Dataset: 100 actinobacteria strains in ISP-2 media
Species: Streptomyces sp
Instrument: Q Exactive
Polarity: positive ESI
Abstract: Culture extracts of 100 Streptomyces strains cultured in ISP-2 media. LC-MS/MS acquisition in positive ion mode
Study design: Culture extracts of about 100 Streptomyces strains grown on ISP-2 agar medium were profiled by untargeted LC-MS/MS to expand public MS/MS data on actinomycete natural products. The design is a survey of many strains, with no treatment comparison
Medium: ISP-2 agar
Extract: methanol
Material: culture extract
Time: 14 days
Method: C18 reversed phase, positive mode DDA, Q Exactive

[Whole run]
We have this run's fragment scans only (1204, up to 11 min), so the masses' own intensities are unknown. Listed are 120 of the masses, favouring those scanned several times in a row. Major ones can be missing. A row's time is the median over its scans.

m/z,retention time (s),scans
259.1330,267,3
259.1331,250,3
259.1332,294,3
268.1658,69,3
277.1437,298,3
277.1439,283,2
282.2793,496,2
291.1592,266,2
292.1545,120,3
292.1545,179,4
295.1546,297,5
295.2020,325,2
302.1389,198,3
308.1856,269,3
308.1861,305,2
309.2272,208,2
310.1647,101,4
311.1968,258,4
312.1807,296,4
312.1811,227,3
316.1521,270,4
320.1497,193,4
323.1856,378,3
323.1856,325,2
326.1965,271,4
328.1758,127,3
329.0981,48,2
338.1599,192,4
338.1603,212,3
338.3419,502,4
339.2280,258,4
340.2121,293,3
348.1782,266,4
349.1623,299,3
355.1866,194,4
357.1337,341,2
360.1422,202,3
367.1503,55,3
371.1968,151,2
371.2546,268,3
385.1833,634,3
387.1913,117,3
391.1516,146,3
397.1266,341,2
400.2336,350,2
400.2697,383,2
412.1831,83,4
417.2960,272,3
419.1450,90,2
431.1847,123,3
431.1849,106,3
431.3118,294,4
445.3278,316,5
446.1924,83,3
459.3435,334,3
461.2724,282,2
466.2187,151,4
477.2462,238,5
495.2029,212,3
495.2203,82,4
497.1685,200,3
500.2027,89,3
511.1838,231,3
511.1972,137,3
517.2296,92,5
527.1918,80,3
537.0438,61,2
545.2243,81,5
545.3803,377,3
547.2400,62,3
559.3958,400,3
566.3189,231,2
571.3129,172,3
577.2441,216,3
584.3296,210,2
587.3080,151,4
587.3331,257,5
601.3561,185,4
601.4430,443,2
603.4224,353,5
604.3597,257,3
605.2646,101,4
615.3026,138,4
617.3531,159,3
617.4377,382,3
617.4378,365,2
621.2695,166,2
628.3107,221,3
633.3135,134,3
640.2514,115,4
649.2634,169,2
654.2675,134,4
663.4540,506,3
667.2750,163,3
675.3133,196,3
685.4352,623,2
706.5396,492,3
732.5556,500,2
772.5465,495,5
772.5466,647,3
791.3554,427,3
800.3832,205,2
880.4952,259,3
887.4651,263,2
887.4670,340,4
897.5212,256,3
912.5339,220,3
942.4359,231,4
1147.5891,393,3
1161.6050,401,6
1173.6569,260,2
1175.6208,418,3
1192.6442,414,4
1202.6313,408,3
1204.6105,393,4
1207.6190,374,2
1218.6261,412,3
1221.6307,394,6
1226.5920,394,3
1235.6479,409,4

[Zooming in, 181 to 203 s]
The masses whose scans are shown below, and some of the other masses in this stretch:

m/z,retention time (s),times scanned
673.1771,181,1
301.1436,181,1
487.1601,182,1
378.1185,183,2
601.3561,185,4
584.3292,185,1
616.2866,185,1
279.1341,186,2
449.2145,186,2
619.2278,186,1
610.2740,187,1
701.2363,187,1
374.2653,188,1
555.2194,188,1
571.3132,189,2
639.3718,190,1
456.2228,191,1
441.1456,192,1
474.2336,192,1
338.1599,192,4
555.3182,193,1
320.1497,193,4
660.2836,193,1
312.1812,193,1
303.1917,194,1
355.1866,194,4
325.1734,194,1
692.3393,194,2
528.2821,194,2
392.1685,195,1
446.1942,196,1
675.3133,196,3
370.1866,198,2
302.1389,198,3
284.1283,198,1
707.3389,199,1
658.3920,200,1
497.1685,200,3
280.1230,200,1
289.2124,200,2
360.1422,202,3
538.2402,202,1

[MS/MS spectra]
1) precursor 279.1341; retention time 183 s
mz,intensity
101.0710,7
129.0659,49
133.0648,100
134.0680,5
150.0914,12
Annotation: The ion is C14H19N2O4+. Likely class: Carboxylic acids and derivatives.
Peak assignments:
  150.0914 C9H12NO+
  133.0648 C9H9O+
  129.0659 C5H9N2O2+
  101.0710 C4H9N2O+

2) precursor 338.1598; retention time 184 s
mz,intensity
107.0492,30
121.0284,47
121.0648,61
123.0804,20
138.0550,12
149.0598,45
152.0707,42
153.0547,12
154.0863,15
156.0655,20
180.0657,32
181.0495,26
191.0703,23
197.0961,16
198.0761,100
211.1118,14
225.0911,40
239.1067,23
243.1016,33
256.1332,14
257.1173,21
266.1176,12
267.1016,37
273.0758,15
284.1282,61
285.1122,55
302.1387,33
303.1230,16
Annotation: The ion is C17H24NO6+.
Peak assignments:
  303.1230 C17H19O5+
  302.1387 C17H20NO4+
  285.1122 C17H17O4+
  284.1282 C17H18NO3+
  267.1016 C17H15O3+
  266.1176 C17H16NO2+
  257.1173 C16H17O3+
  256.1332 C16H18NO2+
  243.1016 C15H15O3+
  239.1067 C16H15O2+
  225.0911 C15H13O2+
  211.1118 C15H15O+
  198.0761 C9H12NO4+
  197.0961 C14H13O+
  191.0703 C11H11O3+
  181.0495 C9H9O4+
  180.0657 C9H10NO3+
  156.0655 C7H10NO3+
  154.0863 C8H12NO2+
  153.0547 C8H9O3+
  152.0707 C8H10NO2+
  149.0598 C9H9O2+
  138.0550 C7H8NO2+
  123.0804 C8H11O+
  121.0648 C8H9O+
  121.0284 C7H5O2+
  107.0492 C7H7O+

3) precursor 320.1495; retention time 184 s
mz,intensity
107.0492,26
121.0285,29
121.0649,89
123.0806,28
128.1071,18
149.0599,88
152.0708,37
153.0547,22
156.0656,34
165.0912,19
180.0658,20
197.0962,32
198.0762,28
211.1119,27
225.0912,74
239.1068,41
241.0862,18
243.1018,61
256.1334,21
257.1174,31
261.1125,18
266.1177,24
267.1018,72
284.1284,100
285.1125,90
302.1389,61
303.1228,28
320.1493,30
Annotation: The ion is C17H22NO5+.
Peak assignments:
  320.1493 C17H22NO5+ (precursor)
  303.1228 C17H19O5+
  302.1389 C17H20NO4+
  285.1125 C17H17O4+
  284.1284 C17H18NO3+
  267.1018 C17H15O3+
  266.1177 C17H16NO2+
  261.1125 C15H17O4+
  257.1174 C16H17O3+
  256.1334 C16H18NO2+
  243.1018 C15H15O3+
  241.0862 C15H13O3+
  239.1068 C16H15O2+
  225.0912 C15H13O2+
  211.1119 C15H15O+
  198.0762 C9H12NO4+
  197.0962 C14H13O+
  180.0658 C9H10NO3+
  165.0912 C10H13O2+
  156.0656 C7H10NO3+
  153.0547 C8H9O3+
  152.0708 C8H10NO2+
  149.0599 C9H9O2+
  128.1071 C7H14NO+
  123.0806 C8H11O+
  121.0649 C8H9O+
  121.0285 C7H5O2+
  107.0492 C7H7O+

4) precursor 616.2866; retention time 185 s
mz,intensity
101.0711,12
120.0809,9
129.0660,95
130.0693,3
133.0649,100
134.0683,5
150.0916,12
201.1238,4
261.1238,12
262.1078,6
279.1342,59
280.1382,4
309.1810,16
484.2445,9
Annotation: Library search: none. No formula scored well. Fragments with one fitting formula: 150.0916 C9H12NO+, 129.0660 C5H9N2O2+, 120.0809 C8H10N+, 101.0711 C4H9N2O+.

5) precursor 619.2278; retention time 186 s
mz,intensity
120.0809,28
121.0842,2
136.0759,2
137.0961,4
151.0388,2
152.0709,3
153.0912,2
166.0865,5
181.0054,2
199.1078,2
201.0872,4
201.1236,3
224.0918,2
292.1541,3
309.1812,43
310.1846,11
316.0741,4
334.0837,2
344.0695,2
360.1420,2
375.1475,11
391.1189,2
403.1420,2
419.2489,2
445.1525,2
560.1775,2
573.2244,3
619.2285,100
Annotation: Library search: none. No formula scored well. Fragments with one fitting formula: 152.0709 C8H10NO2+, 136.0759 C8H10NO+, 120.0809 C8H10N+. Commonly read as 120.0809 (phenylalanine immonium), though other structures fit.

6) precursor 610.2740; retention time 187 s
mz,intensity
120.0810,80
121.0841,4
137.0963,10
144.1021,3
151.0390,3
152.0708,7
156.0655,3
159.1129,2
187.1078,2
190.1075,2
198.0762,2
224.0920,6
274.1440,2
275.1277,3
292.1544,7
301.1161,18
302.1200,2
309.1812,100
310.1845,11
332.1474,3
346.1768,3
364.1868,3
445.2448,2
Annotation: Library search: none. No formula scored well. Fragments with one fitting formula: 137.0963 C9H13O+, 120.0810 C8H10N+. Commonly read as 120.0810 (phenylalanine immonium), though other structures fit.

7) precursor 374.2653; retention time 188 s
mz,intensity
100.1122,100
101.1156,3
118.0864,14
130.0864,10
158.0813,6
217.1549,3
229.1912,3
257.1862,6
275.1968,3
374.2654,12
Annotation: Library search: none. Formula candidates: C18H36N3O5+, score 0.69. Top candidate: [M+H]+ of C18H35N3O5. If C18H36N3O5+: fragment formulas: 257.1862 C13H25N2O3+, 158.0813 C7H12NO3+, 130.0864 C6H12NO2+, 118.0864 C5H12NO2+, 100.1122 C6H14N+.

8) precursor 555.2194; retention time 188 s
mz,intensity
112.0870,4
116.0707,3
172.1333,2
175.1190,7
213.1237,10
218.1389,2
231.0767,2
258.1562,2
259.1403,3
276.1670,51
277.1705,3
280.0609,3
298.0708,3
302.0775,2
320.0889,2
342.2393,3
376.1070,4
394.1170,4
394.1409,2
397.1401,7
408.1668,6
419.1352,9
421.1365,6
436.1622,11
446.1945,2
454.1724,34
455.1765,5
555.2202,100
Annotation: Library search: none. Formula candidates: C26H31N6O8+, score 0.29. Fragments with one fitting formula: 116.0707 C5H10NO2+, 112.0870 C5H10N3+.

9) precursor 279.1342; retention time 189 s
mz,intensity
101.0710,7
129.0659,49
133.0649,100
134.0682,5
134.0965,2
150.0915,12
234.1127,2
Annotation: The ion is C14H19N2O4+. Likely class: Carboxylic acids and derivatives.
Peak assignments:
  150.0915 C9H12NO+
  133.0649 C9H9O+
  129.0659 C5H9N2O2+
  101.0710 C4H9N2O+

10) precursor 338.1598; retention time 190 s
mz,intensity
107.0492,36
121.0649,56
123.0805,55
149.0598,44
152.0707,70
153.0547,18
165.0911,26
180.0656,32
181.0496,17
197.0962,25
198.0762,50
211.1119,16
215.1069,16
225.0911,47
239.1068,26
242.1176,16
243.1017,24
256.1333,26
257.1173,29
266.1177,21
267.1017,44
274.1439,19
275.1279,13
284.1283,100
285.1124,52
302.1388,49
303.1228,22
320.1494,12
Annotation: The ion is C17H24NO6+.
Peak assignments:
  320.1494 C17H22NO5+
  303.1228 C17H19O5+
  302.1388 C17H20NO4+
  285.1124 C17H17O4+
  284.1283 C17H18NO3+
  275.1279 C16H19O4+
  274.1439 C16H20NO3+
  267.1017 C17H15O3+
  266.1177 C17H16NO2+
  257.1173 C16H17O3+
  256.1333 C16H18NO2+
  243.1017 C15H15O3+
  242.1176 C15H16NO2+
  239.1068 C16H15O2+
  225.0911 C15H13O2+
  215.1069 C14H15O2+
  211.1119 C15H15O+
  198.0762 C9H12NO4+
  197.0962 C14H13O+
  181.0496 C9H9O4+
  180.0656 C9H10NO3+
  165.0911 C10H13O2+
  153.0547 C8H9O3+
  152.0707 C8H10NO2+
  149.0598 C9H9O2+
  123.0805 C8H11O+
  121.0649 C8H9O+
  107.0492 C7H7O+

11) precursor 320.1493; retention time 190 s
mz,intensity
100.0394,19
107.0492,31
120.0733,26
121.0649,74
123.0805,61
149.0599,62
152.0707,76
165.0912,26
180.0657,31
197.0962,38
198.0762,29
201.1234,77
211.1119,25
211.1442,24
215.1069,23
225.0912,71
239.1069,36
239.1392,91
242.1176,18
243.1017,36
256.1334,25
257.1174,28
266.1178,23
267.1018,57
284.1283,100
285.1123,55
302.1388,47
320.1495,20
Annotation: The ion is C17H22NO5+.
Peak assignments:
  320.1495 C17H22NO5+ (precursor)
  302.1388 C17H20NO4+
  285.1123 C17H17O4+
  284.1283 C17H18NO3+
  267.1018 C17H15O3+
  266.1178 C17H16NO2+
  257.1174 C16H17O3+
  256.1334 C16H18NO2+
  243.1017 C15H15O3+
  242.1176 C15H16NO2+
  239.1069 C16H15O2+
  225.0912 C15H13O2+
  215.1069 C14H15O2+
  211.1119 C15H15O+
  198.0762 C9H12NO4+
  197.0962 C14H13O+
  180.0657 C9H10NO3+
  165.0912 C10H13O2+
  152.0707 C8H10NO2+
  149.0599 C9H9O2+
  123.0805 C8H11O+
  121.0649 C8H9O+
  107.0492 C7H7O+
  100.0394 C4H6NO2+

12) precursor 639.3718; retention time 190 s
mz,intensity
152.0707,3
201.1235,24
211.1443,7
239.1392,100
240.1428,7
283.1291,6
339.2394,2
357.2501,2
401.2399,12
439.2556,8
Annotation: Ion formula probably C30H51N6O9+. A better scan would help confirm this.
Peak assignments:
  439.2556 C21H35N4O6+
  401.2399 C18H33N4O6+
  239.1392 C12H19N2O3+
  211.1443 C11H19N2O2+
  201.1235 C9H17N2O3+

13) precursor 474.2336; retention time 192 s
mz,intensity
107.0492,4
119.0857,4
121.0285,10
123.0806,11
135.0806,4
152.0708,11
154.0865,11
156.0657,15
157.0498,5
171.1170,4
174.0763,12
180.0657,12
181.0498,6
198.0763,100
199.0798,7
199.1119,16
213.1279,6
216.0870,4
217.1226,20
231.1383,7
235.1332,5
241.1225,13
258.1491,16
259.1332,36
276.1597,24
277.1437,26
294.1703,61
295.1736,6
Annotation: Ion formula probably C22H36NO10+.
Peak assignments:
  294.1703 C16H24NO4+
  277.1437 C16H21O4+
  276.1597 C16H22NO3+
  259.1332 C16H19O3+
  258.1491 C16H20NO2+
  241.1225 C16H17O2+
  235.1332 C14H19O3+
  231.1383 C15H19O2+
  217.1226 C14H17O2+
  216.0870 C9H14NO5+
  213.1279 C15H17O+
  199.1119 C14H15O+
  198.0763 C9H12NO4+
  181.0498 C9H9O4+
  180.0657 C9H10NO3+
  174.0763 C7H12NO4+
  157.0498 C7H9O4+
  156.0657 C7H10NO3+
  154.0865 C8H12NO2+
  152.0708 C8H10NO2+
  135.0806 C9H11O+
  123.0806 C8H11O+
  121.0285 C7H5O2+
  107.0492 C7H7O+

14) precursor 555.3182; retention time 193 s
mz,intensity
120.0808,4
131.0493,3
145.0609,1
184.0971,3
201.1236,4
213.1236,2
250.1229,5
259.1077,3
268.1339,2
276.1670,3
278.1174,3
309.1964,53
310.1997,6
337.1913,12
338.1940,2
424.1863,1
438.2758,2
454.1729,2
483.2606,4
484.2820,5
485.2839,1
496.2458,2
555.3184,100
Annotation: Ion formula probably C30H43N4O6+.
Peak assignments:
  555.3184 C30H43N4O6+ (precursor)
  484.2820 C27H38N3O5+
  483.2606 C26H35N4O5+
  337.1913 C21H25N2O2+
  309.1964 C20H25N2O+
  278.1174 C18H16NO2+
  268.1339 C17H18NO2+
  259.1077 C14H15N2O3+
  250.1229 C17H16NO+
  201.1236 C9H17N2O3+
  184.0971 C9H14NO3+
  131.0493 C9H7O+
  120.0808 C8H10N+

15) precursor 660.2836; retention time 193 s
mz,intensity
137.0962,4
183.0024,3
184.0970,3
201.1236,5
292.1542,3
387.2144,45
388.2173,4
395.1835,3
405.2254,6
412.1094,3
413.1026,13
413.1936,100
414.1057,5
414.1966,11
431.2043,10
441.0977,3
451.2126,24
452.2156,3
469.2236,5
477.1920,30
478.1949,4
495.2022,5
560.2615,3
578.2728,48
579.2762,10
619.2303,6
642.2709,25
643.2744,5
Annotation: Ion C32H40F2N5O8+; neutral C32H39F2N5O8, RDBE 15; structure open.
Peak assignments:
  642.2709 C32H38F2N5O7+
  201.1236 C9H17N2O3+

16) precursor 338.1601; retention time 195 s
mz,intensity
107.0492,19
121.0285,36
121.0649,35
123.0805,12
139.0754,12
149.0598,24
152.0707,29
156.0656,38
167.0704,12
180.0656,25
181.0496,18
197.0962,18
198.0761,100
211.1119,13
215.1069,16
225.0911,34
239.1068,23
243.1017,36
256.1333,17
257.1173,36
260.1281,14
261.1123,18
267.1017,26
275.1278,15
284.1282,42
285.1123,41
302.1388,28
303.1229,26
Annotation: The ion is C17H24NO6+.
Peak assignments:
  303.1229 C17H19O5+
  302.1388 C17H20NO4+
  285.1123 C17H17O4+
  284.1282 C17H18NO3+
  275.1278 C16H19O4+
  267.1017 C17H15O3+
  261.1123 C15H17O4+
  260.1281 C15H18NO3+
  257.1173 C16H17O3+
  256.1333 C16H18NO2+
  243.1017 C15H15O3+
  239.1068 C16H15O2+
  225.0911 C15H13O2+
  215.1069 C14H15O2+
  211.1119 C15H15O+
  198.0761 C9H12NO4+
  197.0962 C14H13O+
  181.0496 C9H9O4+
  180.0656 C9H10NO3+
  167.0704 C9H11O3+
  156.0656 C7H10NO3+
  152.0707 C8H10NO2+
  149.0598 C9H9O2+
  139.0754 C8H11O2+
  123.0805 C8H11O+
  121.0649 C8H9O+
  121.0285 C7H5O2+
  107.0492 C7H7O+

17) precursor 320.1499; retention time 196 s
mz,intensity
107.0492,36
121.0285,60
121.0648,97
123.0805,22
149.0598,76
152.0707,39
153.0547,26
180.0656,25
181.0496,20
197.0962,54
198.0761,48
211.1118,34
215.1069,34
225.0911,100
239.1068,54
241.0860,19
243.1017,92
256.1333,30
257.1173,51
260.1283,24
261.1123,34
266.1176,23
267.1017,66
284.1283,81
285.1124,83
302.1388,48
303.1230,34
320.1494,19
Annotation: The ion is C17H22NO5+.
Peak assignments:
  320.1494 C17H22NO5+ (precursor)
  303.1230 C17H19O5+
  302.1388 C17H20NO4+
  285.1124 C17H17O4+
  284.1283 C17H18NO3+
  267.1017 C17H15O3+
  266.1176 C17H16NO2+
  261.1123 C15H17O4+
  260.1283 C15H18NO3+
  257.1173 C16H17O3+
  256.1333 C16H18NO2+
  243.1017 C15H15O3+
  241.0860 C15H13O3+
  239.1068 C16H15O2+
  225.0911 C15H13O2+
  215.1069 C14H15O2+
  211.1118 C15H15O+
  198.0761 C9H12NO4+
  197.0962 C14H13O+
  181.0496 C9H9O4+
  180.0656 C9H10NO3+
  153.0547 C8H9O3+
  152.0707 C8H10NO2+
  149.0598 C9H9O2+
  123.0805 C8H11O+
  121.0648 C8H9O+
  121.0285 C7H5O2+
  107.0492 C7H7O+

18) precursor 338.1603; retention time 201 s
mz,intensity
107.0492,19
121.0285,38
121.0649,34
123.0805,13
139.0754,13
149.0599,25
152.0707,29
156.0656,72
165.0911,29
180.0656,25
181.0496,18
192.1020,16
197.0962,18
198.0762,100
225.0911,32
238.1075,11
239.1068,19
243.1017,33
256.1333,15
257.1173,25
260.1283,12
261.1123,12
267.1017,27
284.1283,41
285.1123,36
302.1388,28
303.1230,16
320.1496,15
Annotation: The ion is C17H24NO6+.
Peak assignments:
  320.1496 C17H22NO5+
  303.1230 C17H19O5+
  302.1388 C17H20NO4+
  285.1123 C17H17O4+
  284.1283 C17H18NO3+
  267.1017 C17H15O3+
  261.1123 C15H17O4+
  260.1283 C15H18NO3+
  257.1173 C16H17O3+
  256.1333 C16H18NO2+
  243.1017 C15H15O3+
  239.1068 C16H15O2+
  238.1075 C12H16NO4+
  225.0911 C15H13O2+
  198.0762 C9H12NO4+
  197.0962 C14H13O+
  192.1020 C11H14NO2+
  181.0496 C9H9O4+
  180.0656 C9H10NO3+
  165.0911 C10H13O2+
  156.0656 C7H10NO3+
  152.0707 C8H10NO2+
  149.0599 C9H9O2+
  139.0754 C8H11O2+
  123.0805 C8H11O+
  121.0649 C8H9O+
  121.0285 C7H5O2+
  107.0492 C7H7O+

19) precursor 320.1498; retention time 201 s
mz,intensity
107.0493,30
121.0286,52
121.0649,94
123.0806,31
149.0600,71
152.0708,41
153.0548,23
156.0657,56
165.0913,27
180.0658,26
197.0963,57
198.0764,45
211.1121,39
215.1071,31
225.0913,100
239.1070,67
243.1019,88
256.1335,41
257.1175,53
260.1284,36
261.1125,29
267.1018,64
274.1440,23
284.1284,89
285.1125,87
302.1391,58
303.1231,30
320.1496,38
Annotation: The ion is C17H22NO5+.
Peak assignments:
  320.1496 C17H22NO5+ (precursor)
  303.1231 C17H19O5+
  302.1391 C17H20NO4+
  285.1125 C17H17O4+
  284.1284 C17H18NO3+
  274.1440 C16H20NO3+
  267.1018 C17H15O3+
  261.1125 C15H17O4+
  260.1284 C15H18NO3+
  257.1175 C16H17O3+
  256.1335 C16H18NO2+
  243.1019 C15H15O3+
  239.1070 C16H15O2+
  225.0913 C15H13O2+
  215.1071 C14H15O2+
  211.1121 C15H15O+
  198.0764 C9H12NO4+
  197.0963 C14H13O+
  180.0658 C9H10NO3+
  165.0913 C10H13O2+
  156.0657 C7H10NO3+
  153.0548 C8H9O3+
  152.0708 C8H10NO2+
  149.0600 C9H9O2+
  123.0806 C8H11O+
  121.0649 C8H9O+
  121.0286 C7H5O2+
  107.0493 C7H7O+

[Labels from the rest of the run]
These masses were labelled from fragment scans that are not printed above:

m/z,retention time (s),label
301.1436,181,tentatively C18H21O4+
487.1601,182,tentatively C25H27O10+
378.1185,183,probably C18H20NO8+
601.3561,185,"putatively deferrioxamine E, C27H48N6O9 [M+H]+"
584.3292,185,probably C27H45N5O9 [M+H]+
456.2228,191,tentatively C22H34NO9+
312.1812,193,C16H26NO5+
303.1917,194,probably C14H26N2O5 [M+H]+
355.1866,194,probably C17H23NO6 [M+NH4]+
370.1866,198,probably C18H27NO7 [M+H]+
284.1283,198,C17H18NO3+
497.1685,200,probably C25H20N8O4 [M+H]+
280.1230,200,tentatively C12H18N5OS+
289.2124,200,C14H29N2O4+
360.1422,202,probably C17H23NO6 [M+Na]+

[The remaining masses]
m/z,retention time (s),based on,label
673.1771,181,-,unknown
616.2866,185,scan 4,unknown
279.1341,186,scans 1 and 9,C14H19N2O4+
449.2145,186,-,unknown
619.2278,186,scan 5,unknown
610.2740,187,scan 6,unknown
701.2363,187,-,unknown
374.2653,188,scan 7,unknown
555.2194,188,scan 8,unknown
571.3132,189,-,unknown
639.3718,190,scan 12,tentatively C30H51N6O9+
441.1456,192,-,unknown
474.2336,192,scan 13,tentatively C22H36NO10+
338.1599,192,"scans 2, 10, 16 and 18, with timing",probably [M+H]+ of the molecule that gives 355.1866 (C17H23NO6)
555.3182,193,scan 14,tentatively C30H43N4O6+
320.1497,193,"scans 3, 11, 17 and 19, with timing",probably [M+H-H2O]+ of the molecule that gives 355.1866 (C17H23NO6)
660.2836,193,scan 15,C32H40F2N5O8+
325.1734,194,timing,probably [M+Na]+ of the molecule that gives 303.1917 (C14H26N2O5)
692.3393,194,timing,probably [2M+NH4]+ of the molecule that gives 355.1866 (C17H23NO6)
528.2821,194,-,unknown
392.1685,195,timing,probably [M+Na]+ of the molecule that gives 370.1866 (C18H27NO7)
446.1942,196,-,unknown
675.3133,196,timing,probably [2M+H]+ of the molecule that gives 355.1866 (C17H23NO6)
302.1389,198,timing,probably [M+H-2H2O]+ of the molecule that gives 355.1866 (C17H23NO6)
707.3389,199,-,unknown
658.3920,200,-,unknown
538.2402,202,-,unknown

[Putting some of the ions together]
- At 194 s, 2 masses probably come from one molecule, C14H26N2O5: 303.1917 [M+H]+ and 325.1734 [M+Na]+.
- At 194 s, 6 masses probably come from one molecule, C17H23NO6: 355.1866 [M+NH4]+, 338.1599 [M+H]+, 320.1497 [M+H-H2O]+, 302.1389 [M+H-2H2O]+, 675.3133 [2M+H]+ and 692.3393 [2M+NH4]+.
- At 198 s, 2 masses probably come from one molecule, C18H27NO7: 370.1866 [M+H]+ and 392.1685 [M+Na]+.